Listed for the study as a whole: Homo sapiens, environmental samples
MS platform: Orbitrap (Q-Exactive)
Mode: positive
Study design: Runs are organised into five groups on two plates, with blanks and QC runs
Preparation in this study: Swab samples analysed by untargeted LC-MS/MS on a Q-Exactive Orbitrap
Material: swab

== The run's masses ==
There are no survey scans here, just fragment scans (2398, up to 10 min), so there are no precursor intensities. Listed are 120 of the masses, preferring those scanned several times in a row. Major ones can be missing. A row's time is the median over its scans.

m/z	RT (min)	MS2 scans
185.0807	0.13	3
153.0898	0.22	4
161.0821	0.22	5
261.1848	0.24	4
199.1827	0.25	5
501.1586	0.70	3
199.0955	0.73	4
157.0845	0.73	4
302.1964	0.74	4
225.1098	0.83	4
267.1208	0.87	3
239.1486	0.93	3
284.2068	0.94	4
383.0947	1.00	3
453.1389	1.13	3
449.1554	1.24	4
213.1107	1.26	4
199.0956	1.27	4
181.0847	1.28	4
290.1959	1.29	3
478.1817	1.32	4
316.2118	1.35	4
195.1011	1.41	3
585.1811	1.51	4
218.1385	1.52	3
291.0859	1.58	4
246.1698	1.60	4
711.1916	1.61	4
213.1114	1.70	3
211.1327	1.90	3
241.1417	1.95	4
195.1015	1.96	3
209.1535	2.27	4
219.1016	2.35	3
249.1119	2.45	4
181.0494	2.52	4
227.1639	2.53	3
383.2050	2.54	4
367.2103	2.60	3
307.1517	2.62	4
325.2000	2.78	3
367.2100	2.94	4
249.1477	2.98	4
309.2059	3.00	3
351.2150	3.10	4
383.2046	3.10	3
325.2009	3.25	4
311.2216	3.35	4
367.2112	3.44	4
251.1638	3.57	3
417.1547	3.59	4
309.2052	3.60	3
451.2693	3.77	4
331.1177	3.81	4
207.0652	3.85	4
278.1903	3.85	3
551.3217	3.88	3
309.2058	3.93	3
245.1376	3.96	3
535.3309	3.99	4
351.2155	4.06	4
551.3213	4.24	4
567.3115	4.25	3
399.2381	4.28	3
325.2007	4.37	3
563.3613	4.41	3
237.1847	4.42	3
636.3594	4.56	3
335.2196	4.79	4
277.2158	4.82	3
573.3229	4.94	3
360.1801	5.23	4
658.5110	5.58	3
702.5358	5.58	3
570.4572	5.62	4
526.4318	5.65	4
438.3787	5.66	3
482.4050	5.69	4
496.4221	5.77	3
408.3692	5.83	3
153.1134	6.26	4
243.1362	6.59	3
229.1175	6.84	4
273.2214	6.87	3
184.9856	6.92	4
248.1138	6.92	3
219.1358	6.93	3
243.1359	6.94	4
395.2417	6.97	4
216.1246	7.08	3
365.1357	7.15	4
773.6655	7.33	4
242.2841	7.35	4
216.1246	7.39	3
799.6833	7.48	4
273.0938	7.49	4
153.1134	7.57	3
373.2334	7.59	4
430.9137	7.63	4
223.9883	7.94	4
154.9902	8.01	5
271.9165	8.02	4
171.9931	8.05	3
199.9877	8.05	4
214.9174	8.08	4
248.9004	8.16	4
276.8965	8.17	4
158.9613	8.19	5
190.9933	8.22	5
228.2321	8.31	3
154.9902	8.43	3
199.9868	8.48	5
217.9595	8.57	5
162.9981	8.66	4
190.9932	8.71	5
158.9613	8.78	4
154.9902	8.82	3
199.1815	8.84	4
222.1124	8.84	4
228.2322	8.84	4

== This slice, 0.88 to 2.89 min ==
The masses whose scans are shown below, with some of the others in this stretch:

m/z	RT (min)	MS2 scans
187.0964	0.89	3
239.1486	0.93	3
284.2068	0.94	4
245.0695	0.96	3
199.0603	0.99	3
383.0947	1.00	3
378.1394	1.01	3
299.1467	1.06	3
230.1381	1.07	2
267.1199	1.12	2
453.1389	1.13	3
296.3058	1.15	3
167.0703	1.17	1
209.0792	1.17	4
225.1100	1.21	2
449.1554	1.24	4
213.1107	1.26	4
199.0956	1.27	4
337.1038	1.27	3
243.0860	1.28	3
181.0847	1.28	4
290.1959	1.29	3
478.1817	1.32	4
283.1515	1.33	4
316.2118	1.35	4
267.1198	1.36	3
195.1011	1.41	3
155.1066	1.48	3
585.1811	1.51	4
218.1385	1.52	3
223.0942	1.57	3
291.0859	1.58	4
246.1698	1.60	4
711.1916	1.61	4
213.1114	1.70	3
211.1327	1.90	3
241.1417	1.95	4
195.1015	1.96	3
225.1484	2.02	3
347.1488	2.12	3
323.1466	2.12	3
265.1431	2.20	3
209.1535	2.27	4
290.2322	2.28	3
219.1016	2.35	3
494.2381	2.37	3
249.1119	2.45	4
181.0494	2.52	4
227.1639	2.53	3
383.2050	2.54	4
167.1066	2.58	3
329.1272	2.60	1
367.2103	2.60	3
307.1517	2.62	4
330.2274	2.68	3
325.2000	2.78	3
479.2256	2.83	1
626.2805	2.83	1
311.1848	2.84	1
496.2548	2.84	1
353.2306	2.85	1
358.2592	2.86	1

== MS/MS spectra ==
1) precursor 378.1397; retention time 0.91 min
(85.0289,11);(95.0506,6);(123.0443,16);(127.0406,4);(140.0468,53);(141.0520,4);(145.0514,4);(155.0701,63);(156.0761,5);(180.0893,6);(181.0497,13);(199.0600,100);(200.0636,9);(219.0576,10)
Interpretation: Glucosyringic acid, COc1cc(C(=O)O)cc(OC)c1OC1OC(CO)C(O)C(O)C1O or a close isomer (C15H20O10, [M+NH4]+).
Structure candidates for C15H20O10 [M+NH4]+, most likely first: Glucosyringic acid, COc1cc(C(=O)O)cc(OC)c1OC1OC(CO)C(O)C(O)C1O: 40%; Benzoic acid + 1O, 2MeO, O-Hex, COc1cc(C(=O)OC2OC(CO)C(O)C(O)C2O)cc(OC)c1O: 12%; none of these: 48%
Peak formulas, by exact mass: m/z 85.0289 C4H5O2+; m/z 123.0443 C7H7O2+; m/z 140.0468 C7H8O3+•; m/z 155.0701 C8H11O3+; m/z 181.0497 C9H9O4+; m/z 199.0600 C9H11O5+

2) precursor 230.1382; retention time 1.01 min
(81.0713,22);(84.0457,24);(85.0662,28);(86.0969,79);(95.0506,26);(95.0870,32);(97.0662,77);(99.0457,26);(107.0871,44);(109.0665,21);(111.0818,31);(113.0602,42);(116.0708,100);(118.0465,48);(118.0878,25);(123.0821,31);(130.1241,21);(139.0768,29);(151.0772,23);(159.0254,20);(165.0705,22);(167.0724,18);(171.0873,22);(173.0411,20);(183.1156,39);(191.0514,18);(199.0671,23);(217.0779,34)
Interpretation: Ion formula C11H20NO4+; adduct and structure open. A better scan would help confirm this.

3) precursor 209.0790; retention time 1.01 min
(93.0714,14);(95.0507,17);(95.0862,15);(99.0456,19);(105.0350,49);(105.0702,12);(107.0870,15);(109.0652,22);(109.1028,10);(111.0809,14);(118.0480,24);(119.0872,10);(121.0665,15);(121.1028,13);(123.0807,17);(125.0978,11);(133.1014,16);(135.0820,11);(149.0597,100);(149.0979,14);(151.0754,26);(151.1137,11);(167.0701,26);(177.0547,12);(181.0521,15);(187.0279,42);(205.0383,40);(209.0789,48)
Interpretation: Best ion formula, uncertain: C9H14NaO4+. A better scan would help confirm this. Much of the strong signal is not assigned to this ion.

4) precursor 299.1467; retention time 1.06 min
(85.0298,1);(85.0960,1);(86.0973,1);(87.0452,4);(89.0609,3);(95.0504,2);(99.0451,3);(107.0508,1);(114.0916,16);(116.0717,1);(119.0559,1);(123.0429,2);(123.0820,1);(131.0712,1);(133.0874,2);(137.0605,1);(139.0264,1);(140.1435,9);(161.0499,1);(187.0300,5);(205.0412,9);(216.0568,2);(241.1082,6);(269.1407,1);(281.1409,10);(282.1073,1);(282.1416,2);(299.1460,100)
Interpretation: Best ion formula, uncertain: C13H24NaO6+. A better scan would help confirm this.

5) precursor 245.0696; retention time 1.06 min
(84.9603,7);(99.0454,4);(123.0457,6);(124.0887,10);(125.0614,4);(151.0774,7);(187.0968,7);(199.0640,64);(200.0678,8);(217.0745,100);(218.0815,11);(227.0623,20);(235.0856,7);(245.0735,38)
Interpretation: Reads as metal adduct ion.

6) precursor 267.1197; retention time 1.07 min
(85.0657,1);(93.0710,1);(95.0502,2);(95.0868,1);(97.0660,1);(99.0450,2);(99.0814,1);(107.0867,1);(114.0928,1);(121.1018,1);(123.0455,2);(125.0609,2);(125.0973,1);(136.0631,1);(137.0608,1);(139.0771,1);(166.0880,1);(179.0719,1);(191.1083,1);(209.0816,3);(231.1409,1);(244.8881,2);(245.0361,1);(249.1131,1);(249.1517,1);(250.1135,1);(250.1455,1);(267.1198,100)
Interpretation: Best ion formula, uncertain: C12H20NaO5+. A better scan would help confirm this.

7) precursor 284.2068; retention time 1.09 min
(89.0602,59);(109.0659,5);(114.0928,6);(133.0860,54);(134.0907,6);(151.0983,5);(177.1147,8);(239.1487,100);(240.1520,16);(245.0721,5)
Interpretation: Ion C12H30NO6+, likely [M+NH4]+ of C12H26O6; structure open. A better scan would help confirm this.
Peak formulas, by exact mass: m/z 89.0602 C4H9O2+; m/z 133.0860 C6H13O3+; m/z 239.1487 C10H23O6+

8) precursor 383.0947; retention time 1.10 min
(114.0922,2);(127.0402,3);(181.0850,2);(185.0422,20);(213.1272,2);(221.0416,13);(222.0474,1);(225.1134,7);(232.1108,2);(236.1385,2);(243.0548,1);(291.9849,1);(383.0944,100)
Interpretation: Elutes with scan 1, and the two masses fit one molecule, C15H20O10, as [M+NH4]+ there and [M+Na]+ here. From this scan alone: [M+Na]+ of C15H20O10; probably Benzoic acid + 1O, 2MeO, O-Hex, COc1cc(C(=O)OC2OC(CO)C(O)C(O)C2O)cc(OC)c1O or a near isomer.
Structure candidates for C15H20O10 [M+Na]+, most likely first: Benzoic acid + 1O, 2MeO, O-Hex, COc1cc(C(=O)OC2OC(CO)C(O)C(O)C2O)cc(OC)c1O: 13%; Glucosyringic acid, COc1cc(C(=O)O)cc(OC)c1OC1OC(CO)C(O)C(O)C1O: 4%; none of these: 83%
Peak formulas, by exact mass: m/z 185.0422 C6H10NaO5+; m/z 221.0416 C9H10NaO5+; m/z 383.0944 precursor

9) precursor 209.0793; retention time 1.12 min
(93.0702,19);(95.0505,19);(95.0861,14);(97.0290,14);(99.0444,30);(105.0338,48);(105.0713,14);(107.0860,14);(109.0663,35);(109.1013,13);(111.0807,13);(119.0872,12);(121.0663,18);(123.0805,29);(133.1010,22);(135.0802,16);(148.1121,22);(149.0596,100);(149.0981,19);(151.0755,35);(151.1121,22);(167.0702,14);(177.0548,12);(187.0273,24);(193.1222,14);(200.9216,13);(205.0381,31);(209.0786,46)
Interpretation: Mass differences fit C2H2O to 167.0702, C2H4O2 to 149.0596. Fragments with one fitting formula: 133.1010 C10H13+, 111.0807 C7H11O+, 109.1013 C8H13+, 107.0860 C8H11+, 99.0444 C5H7O2+, 97.0290 C5H5O2+, 95.0861 C7H11+, 93.0702 C7H9+.

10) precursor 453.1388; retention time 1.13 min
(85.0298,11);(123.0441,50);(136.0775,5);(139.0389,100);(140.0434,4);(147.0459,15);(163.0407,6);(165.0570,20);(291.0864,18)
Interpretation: Tentatively Catechin 7-O-glucopyranoside, OCC1OC(Oc2cc(O)c3c(c2)OC(c2ccc(O)c(O)c2)C(O)C3)C(O)C(O)C1O or a related isomer (C21H24O11, [M+H]+). Class: Flavonoids. A better scan would help confirm this.
Structure candidates for C21H24O11 [M+H]+, most likely first: Catechin 7-O-glucopyranoside, OCC1OC(Oc2cc(O)c3c(c2)OC(c2ccc(O)c(O)c2)C(O)C3)C(O)C(O)C1O: 16%; Catechin-5-O-glucoside, OCC1OC(Oc2cc(O)cc3c2CC(O)C(c2ccc(O)c(O)c2)O3)C(O)C(O)C1O: 10%; Catechin 3-O-glucose, OCC1OC(OC2Cc3c(O)cc(O)cc3OC2c2ccc(O)c(O)c2)C(O)C(O)C1O: 6%; Catechin 3'-glucoside, OCC1OC(Oc2cc(C3Oc4cc(O)cc(O)c4CC3O)ccc2O)C(O)C(O)C1O: 4%; Catechin 4'-O-glucopyranoside, OCC1OC(Oc2ccc(C3Oc4cc(O)cc(O)c4CC3O)cc2O)C(O)C(O)C1O: 3%; none of these: 61%
Peak formulas, by exact mass: m/z 123.0441 C7H7O2+; m/z 139.0389 C7H7O3+; m/z 291.0864 C15H15O6+

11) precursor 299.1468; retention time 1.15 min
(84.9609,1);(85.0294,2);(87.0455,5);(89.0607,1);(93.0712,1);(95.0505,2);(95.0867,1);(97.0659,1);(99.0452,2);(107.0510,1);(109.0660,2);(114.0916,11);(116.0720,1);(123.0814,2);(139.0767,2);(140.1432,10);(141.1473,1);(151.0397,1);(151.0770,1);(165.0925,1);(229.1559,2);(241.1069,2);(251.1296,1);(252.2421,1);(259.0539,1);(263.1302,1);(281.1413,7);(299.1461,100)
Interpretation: Best ion formula, uncertain: C11H19N6O4+. A better scan would help confirm this.

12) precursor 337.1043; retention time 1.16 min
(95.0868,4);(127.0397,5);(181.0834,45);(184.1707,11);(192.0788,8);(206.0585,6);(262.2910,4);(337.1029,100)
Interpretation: Ion formula C18H18NaO5+; adduct and structure open. Another ion of the same compound would help confirm this.

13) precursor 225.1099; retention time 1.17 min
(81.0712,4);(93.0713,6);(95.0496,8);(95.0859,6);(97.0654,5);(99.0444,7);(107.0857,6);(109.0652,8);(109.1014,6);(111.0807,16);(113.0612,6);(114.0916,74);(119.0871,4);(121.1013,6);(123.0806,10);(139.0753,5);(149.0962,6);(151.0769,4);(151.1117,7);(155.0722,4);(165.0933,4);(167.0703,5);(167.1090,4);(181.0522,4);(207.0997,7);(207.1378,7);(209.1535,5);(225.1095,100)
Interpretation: Best ion formula, uncertain: C10H18NaO4+.

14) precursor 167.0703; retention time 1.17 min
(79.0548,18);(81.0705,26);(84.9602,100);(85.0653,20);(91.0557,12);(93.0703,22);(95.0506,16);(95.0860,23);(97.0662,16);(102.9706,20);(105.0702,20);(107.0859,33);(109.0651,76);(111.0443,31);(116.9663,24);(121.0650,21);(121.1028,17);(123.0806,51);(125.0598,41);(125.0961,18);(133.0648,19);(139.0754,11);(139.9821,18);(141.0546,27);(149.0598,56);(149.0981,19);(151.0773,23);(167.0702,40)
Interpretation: Ion C9H11O3+, likely [M+H]+ of C9H10O3; structure open.
Structure candidates for C9H10O3 [M+H]+, most likely first: 3-phenyllactic acid, O=C(O)C(O)Cc1ccccc1: 6%; 3-[5-(hydroxymethyl)furan-2-yl]-2-methylprop-2-enal, CC(C=O)=Cc1ccc(CO)o1: 4%; none of these: 90%
Peak formulas, by exact mass: m/z 79.0548 C6H7+; m/z 81.0705 C6H9+; m/z 85.0653 C5H9O+; m/z 93.0703 C7H9+; m/z 95.0860 C7H11+; m/z 105.0702 C8H9+; m/z 109.0651 C7H9O+; m/z 111.0443 C6H7O2+; m/z 121.0650 C8H9O+; m/z 125.0598 C7H9O2+; m/z 139.0754 C8H11O2+; m/z 141.0546 C7H9O3+; m/z 149.0598 C9H9O2+; m/z 167.0702 precursor

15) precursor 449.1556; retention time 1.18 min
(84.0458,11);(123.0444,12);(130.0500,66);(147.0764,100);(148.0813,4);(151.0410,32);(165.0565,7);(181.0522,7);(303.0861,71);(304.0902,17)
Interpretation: Ion C21H25N2O9+, likely [M+H]+ of C21H24N2O9; structure open.
Structure candidates for C21H24N2O9 [M+H]+, most likely first: NC(=O)CCC(NCc1c(O)cc(O)c2c1OC(c1ccc(O)c(O)c1)C(O)C2)C(=O)O (in silico): 15%; none of these: 85%
Peak formulas, by exact mass: m/z 123.0444 C7H7O2+; m/z 130.0500 C5H8NO3+; m/z 147.0764 C5H11N2O3+; m/z 303.0861 C16H15O6+

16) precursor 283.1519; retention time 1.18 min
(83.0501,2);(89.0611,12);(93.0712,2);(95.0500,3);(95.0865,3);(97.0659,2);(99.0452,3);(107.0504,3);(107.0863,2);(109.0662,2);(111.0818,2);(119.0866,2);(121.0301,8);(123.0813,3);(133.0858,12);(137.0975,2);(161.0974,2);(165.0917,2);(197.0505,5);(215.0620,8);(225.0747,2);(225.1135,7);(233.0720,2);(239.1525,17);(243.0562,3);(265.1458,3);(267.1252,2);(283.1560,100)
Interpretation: Fragments with one fitting formula: 133.0858 C6H13O3+.

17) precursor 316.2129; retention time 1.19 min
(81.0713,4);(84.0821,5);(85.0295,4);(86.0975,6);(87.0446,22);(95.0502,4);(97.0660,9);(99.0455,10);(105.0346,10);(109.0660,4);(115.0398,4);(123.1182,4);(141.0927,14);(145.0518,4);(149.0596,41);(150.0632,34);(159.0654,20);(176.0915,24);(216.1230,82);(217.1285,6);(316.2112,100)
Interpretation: Ion C16H30NO5+, likely [M+H]+ of C16H29NO5; structure open. A better scan would help confirm this.
Structure candidates for C16H29NO5 [M+H]+, most likely first: COC(=O)CCC(=O)OCCN1C(C)(C)CC(O)CC1(C)C: 35%; C=C(CC(=O)OC)OOCCN1C(C)(C)CC(O)CC1(C)C: 4%; none of these: 61%
Peak formulas, by exact mass: m/z 85.0295 C4H5O2+; m/z 86.0975 C5H12N+; m/z 87.0446 C4H7O2+; m/z 115.0398 C5H7O3+; m/z 149.0596 C9H9O2+; m/z 159.0654 C7H11O4+; m/z 176.0915 C7H14NO4+; m/z 216.1230 C10H18NO4+; m/z 316.2112 precursor

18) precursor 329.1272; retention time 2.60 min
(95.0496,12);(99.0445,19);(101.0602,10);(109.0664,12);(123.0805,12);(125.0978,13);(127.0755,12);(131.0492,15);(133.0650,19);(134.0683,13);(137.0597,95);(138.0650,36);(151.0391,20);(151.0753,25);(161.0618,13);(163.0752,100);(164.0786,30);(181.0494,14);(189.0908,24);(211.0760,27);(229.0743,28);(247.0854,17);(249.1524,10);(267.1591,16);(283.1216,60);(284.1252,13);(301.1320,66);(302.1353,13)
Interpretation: Tentative formulas, best first: C13H21N4O4S+, score 0.10. Mass differences fit CO to 301.1320, CH2O2 to 283.1216. Fragments with one fitting formula: 127.0755 C7H11O2+, 101.0602 C5H9O2+, 99.0445 C5H7O2+, 95.0496 C6H7O+.

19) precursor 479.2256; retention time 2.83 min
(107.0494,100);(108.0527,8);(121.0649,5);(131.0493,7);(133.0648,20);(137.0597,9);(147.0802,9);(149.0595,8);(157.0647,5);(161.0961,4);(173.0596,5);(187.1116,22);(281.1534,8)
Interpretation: Tentatively OCC1OC(OC(CCc2ccc(O)cc2)CC(O)CCc2ccc(O)cc2)C(O)C(O)C1O or a related isomer (C25H34O9, [M+H]+).
Structure candidates for C25H34O9 [M+H]+, most likely first: OCC1OC(OC(CCc2ccc(O)cc2)CC(O)CCc2ccc(O)cc2)C(O)C(O)C1O: 19%; none of these: 81%
Peak formulas, by exact mass: m/z 107.0494 C7H7O+; m/z 121.0649 C8H9O+; m/z 131.0493 C9H7O+; m/z 133.0648 C9H9O+; m/z 137.0597 C8H9O2+; m/z 147.0802 C10H11O+; m/z 149.0595 C9H9O2+; m/z 157.0647 C11H9O+; m/z 161.0961 C11H13O+; m/z 173.0596 C11H9O2+; m/z 187.1116 C13H15O+; m/z 281.1534 C19H21O2+

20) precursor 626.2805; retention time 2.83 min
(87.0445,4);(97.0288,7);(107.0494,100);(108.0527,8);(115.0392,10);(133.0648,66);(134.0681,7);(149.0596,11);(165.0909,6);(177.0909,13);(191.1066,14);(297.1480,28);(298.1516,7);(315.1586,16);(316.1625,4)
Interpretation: Ion C30H44NO13+, likely [M+NH4]+ of C30H40O13; structure open.
Structure candidates for C30H40O13 [M+NH4]+, most likely first: O=C(CCc1ccc(O)cc1)CC(CCc1ccc(O)cc1)OC1OC(CO)C(O)C(O)C1OC1OCC(O)(CO)C1O: 5%; O=C(CCc1ccc(O)cc1)CC(CCc1ccc(O)cc1)OC1OC(COC2OC(CO)C(O)C2O)C(O)C(O)C1O: 4%; O=C(CCc1ccc(O)cc1)CC(CCc1ccc(O)cc1)OC1OC(COC2OCC(O)(CO)C2O)C(O)C(O)C1O: 4%; O=C(CCc1ccc(O)cc1)CC(CCc1ccc(O)cc1)OC1OCC(O)C(OC2OC(CO)C(O)C(O)C2O)C1O: 3%; none of these: 84%
Peak formulas, by exact mass: m/z 87.0445 C4H7O2+; m/z 97.0288 C5H5O2+; m/z 107.0494 C7H7O+; m/z 115.0392 C5H7O3+; m/z 133.0648 C9H9O+; m/z 149.0596 C9H9O2+; m/z 165.0909 C10H13O2+; m/z 177.0909 C11H13O2+; m/z 191.1066 C12H15O2+; m/z 297.1480 C19H21O3+; m/z 315.1586 C19H23O4+

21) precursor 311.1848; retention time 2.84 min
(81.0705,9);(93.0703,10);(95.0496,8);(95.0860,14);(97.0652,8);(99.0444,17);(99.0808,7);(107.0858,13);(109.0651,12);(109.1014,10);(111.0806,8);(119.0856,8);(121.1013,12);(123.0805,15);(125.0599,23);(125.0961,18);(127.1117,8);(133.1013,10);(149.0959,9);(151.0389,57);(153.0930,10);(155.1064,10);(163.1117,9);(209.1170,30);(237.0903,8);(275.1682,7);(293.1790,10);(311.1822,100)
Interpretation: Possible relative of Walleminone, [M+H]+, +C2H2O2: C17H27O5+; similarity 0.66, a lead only. Tentative formulas, best first: C17H27O5+, score 0.82. If C17H27O5+: assigned product ions: 209.1170 C12H17O3+, 163.1117 C11H15O+, 155.1064 C9H15O2+, 151.0389 C8H7O3+, 149.0959 C10H13O+, 133.1013 C10H13+, 127.1117 C8H15O+, 125.0599 C7H9O2+, 119.0856 C9H11+, 111.0806 C7H11O+, 109.1014 C8H13+, 109.0651 C7H9O+, 107.0858 C8H11+, 99.0808 C6H11O+, 99.0444 C5H7O2+, 97.0652 C6H9O+, 95.0860 C7H11+, 95.0496 C6H7O+, 93.0703 C7H9+, 81.0705 C6H9+.

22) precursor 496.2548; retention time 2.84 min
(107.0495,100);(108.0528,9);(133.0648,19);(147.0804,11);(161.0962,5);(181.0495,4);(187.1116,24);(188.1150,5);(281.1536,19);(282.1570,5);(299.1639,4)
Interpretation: Tentatively OCC1OC(OC(CCc2ccc(O)cc2)CC(O)CCc2ccc(O)cc2)C(O)C(O)C1O or a related isomer (C25H34O9, [M+NH4]+).
Peak formulas, by exact mass: m/z 107.0495 C7H7O+; m/z 133.0648 C9H9O+; m/z 147.0804 C10H11O+; m/z 161.0962 C11H13O+; m/z 181.0495 C9H9O4+; m/z 187.1116 C13H15O+; m/z 299.1639 C19H23O3+

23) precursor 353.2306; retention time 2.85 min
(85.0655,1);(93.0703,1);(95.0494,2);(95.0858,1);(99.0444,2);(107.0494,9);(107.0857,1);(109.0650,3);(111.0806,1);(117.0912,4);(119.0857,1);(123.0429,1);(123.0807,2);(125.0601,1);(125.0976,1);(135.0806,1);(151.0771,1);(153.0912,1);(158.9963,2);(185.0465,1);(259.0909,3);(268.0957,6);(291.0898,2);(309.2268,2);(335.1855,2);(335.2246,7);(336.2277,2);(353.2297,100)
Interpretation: Fragments with one fitting formula: 153.0912 C9H13O2+, 125.0601 C7H9O2+, 119.0857 C9H11+, 117.0912 C6H13O2+, 111.0806 C7H11O+, 109.0650 C7H9O+, 107.0857 C8H11+, 107.0494 C7H7O+, 99.0444 C5H7O2+, 95.0858 C7H11+, 95.0494 C6H7O+, 93.0703 C7H9+.

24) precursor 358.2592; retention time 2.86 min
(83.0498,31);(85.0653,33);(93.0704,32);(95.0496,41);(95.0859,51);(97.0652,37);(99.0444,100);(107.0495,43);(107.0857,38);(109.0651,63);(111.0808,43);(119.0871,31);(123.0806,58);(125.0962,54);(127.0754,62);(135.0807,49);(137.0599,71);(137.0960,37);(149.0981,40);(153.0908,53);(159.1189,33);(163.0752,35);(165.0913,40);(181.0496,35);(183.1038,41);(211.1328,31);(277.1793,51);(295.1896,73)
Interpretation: Best ion formula, uncertain: C19H36NO5+. A better scan would help confirm this.
Peak formulas, by exact mass: m/z 83.0498 C5H7O+; m/z 85.0653 C5H9O+; m/z 93.0704 C7H9+; m/z 95.0496 C6H7O+; m/z 95.0859 C7H11+; m/z 97.0652 C6H9O+; m/z 99.0444 C5H7O2+; m/z 107.0495 C7H7O+; m/z 107.0857 C8H11+; m/z 109.0651 C7H9O+; m/z 111.0808 C7H11O+; m/z 127.0754 C7H11O2+; m/z 137.0599 C8H9O2+; m/z 137.0960 C9H13O+; m/z 153.0908 C9H13O2+; m/z 163.0752 C10H11O2+; m/z 165.0913 C10H13O2+; m/z 181.0496 C9H9O4+; m/z 183.1038 C13H13N+•; m/z 211.1328 C12H19O3+; m/z 277.1793 C17H25O3+; m/z 295.1896 C17H27O4+

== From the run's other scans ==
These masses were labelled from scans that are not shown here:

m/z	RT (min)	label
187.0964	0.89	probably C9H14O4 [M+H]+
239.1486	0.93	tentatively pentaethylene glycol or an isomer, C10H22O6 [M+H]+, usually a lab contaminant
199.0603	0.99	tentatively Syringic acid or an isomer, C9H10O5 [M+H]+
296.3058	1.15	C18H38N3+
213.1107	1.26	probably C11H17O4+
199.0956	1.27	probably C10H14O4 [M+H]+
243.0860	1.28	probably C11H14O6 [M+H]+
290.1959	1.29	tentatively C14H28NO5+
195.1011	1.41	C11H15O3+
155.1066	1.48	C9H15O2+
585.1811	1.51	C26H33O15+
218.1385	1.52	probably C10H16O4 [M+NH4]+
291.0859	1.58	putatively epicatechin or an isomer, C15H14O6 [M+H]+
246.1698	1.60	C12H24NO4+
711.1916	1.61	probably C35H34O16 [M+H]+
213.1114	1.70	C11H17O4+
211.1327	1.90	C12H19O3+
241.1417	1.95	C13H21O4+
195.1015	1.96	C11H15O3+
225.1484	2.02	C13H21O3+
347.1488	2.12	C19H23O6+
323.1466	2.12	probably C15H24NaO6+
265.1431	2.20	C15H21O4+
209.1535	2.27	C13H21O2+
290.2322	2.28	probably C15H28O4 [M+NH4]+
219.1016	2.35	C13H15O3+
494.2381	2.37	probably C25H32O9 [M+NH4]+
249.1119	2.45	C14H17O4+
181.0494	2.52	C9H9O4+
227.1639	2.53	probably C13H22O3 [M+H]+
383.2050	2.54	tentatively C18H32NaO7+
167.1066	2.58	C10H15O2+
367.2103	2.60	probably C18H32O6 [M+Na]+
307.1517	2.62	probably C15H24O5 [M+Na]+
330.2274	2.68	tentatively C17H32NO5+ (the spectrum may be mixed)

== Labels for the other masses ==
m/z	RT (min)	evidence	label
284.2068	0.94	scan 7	probably C12H26O6 [M+NH4]+
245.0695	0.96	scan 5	probably a metal adduct ion
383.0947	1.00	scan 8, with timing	likely Benzoic acid + 1O, 2MeO, O-Hex or an isomer, C15H20O10 [M+Na]+, though it may just be [M+Na]+ of the molecule that gives 378.1394 (Glucosyringic acid or an isomer)
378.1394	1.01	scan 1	Glucosyringic acid or an isomer, C15H20O10 [M+NH4]+
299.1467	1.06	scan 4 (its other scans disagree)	tentatively C13H24NaO6+
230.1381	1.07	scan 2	probably C11H20NO4+
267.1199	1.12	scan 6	tentatively C12H20NaO5+
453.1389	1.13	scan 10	tentatively Catechin 7-O-glucopyranoside or an isomer, C21H24O11 [M+H]+
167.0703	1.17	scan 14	probably C9H10O3 [M+H]+
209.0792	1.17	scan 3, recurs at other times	tentatively C9H14NaO4+ (the spectrum may be mixed) (perhaps background, or a peak's tail)
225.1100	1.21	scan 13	tentatively C10H18NaO4+
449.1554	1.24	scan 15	probably C21H24N2O9 [M+H]+
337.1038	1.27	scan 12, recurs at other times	probably C18H18NaO5+ (perhaps background, or a peak's tail)
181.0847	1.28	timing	probably [M+H-H2O]+ of the molecule that gives 199.0956 (C10H14O4)
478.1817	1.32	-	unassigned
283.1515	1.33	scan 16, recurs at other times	unassigned (perhaps background, or a peak's tail)
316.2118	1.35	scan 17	probably C16H29NO5 [M+H]+
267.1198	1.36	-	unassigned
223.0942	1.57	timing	probably [M+Na]+ of the molecule that gives 218.1385 (C10H16O4)
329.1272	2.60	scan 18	unassigned
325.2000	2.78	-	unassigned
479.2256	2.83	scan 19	tentatively OCC1OC(OC(CCc2ccc(O)cc2)CC(O)CCc2ccc(O)cc2)C(O)C(O)C1O or an isomer, C25H34O9 [M+H]+
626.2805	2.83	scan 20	probably C30H40O13 [M+NH4]+
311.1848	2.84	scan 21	unassigned
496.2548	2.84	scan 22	tentatively OCC1OC(OC(CCc2ccc(O)cc2)CC(O)CCc2ccc(O)cc2)C(O)C(O)C1O or an isomer, C25H34O9 [M+NH4]+
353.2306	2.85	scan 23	unassigned
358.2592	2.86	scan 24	tentatively C19H36NO5+

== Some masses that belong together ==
- At 1.27 min, 2 masses probably come from one molecule, C10H14O4: 199.0956 [M+H]+ and 181.0847 [M+H-H2O]+.
- At 1.52 min, 2 masses probably come from one molecule, C10H16O4: 218.1385 [M+NH4]+ and 223.0942 [M+Na]+.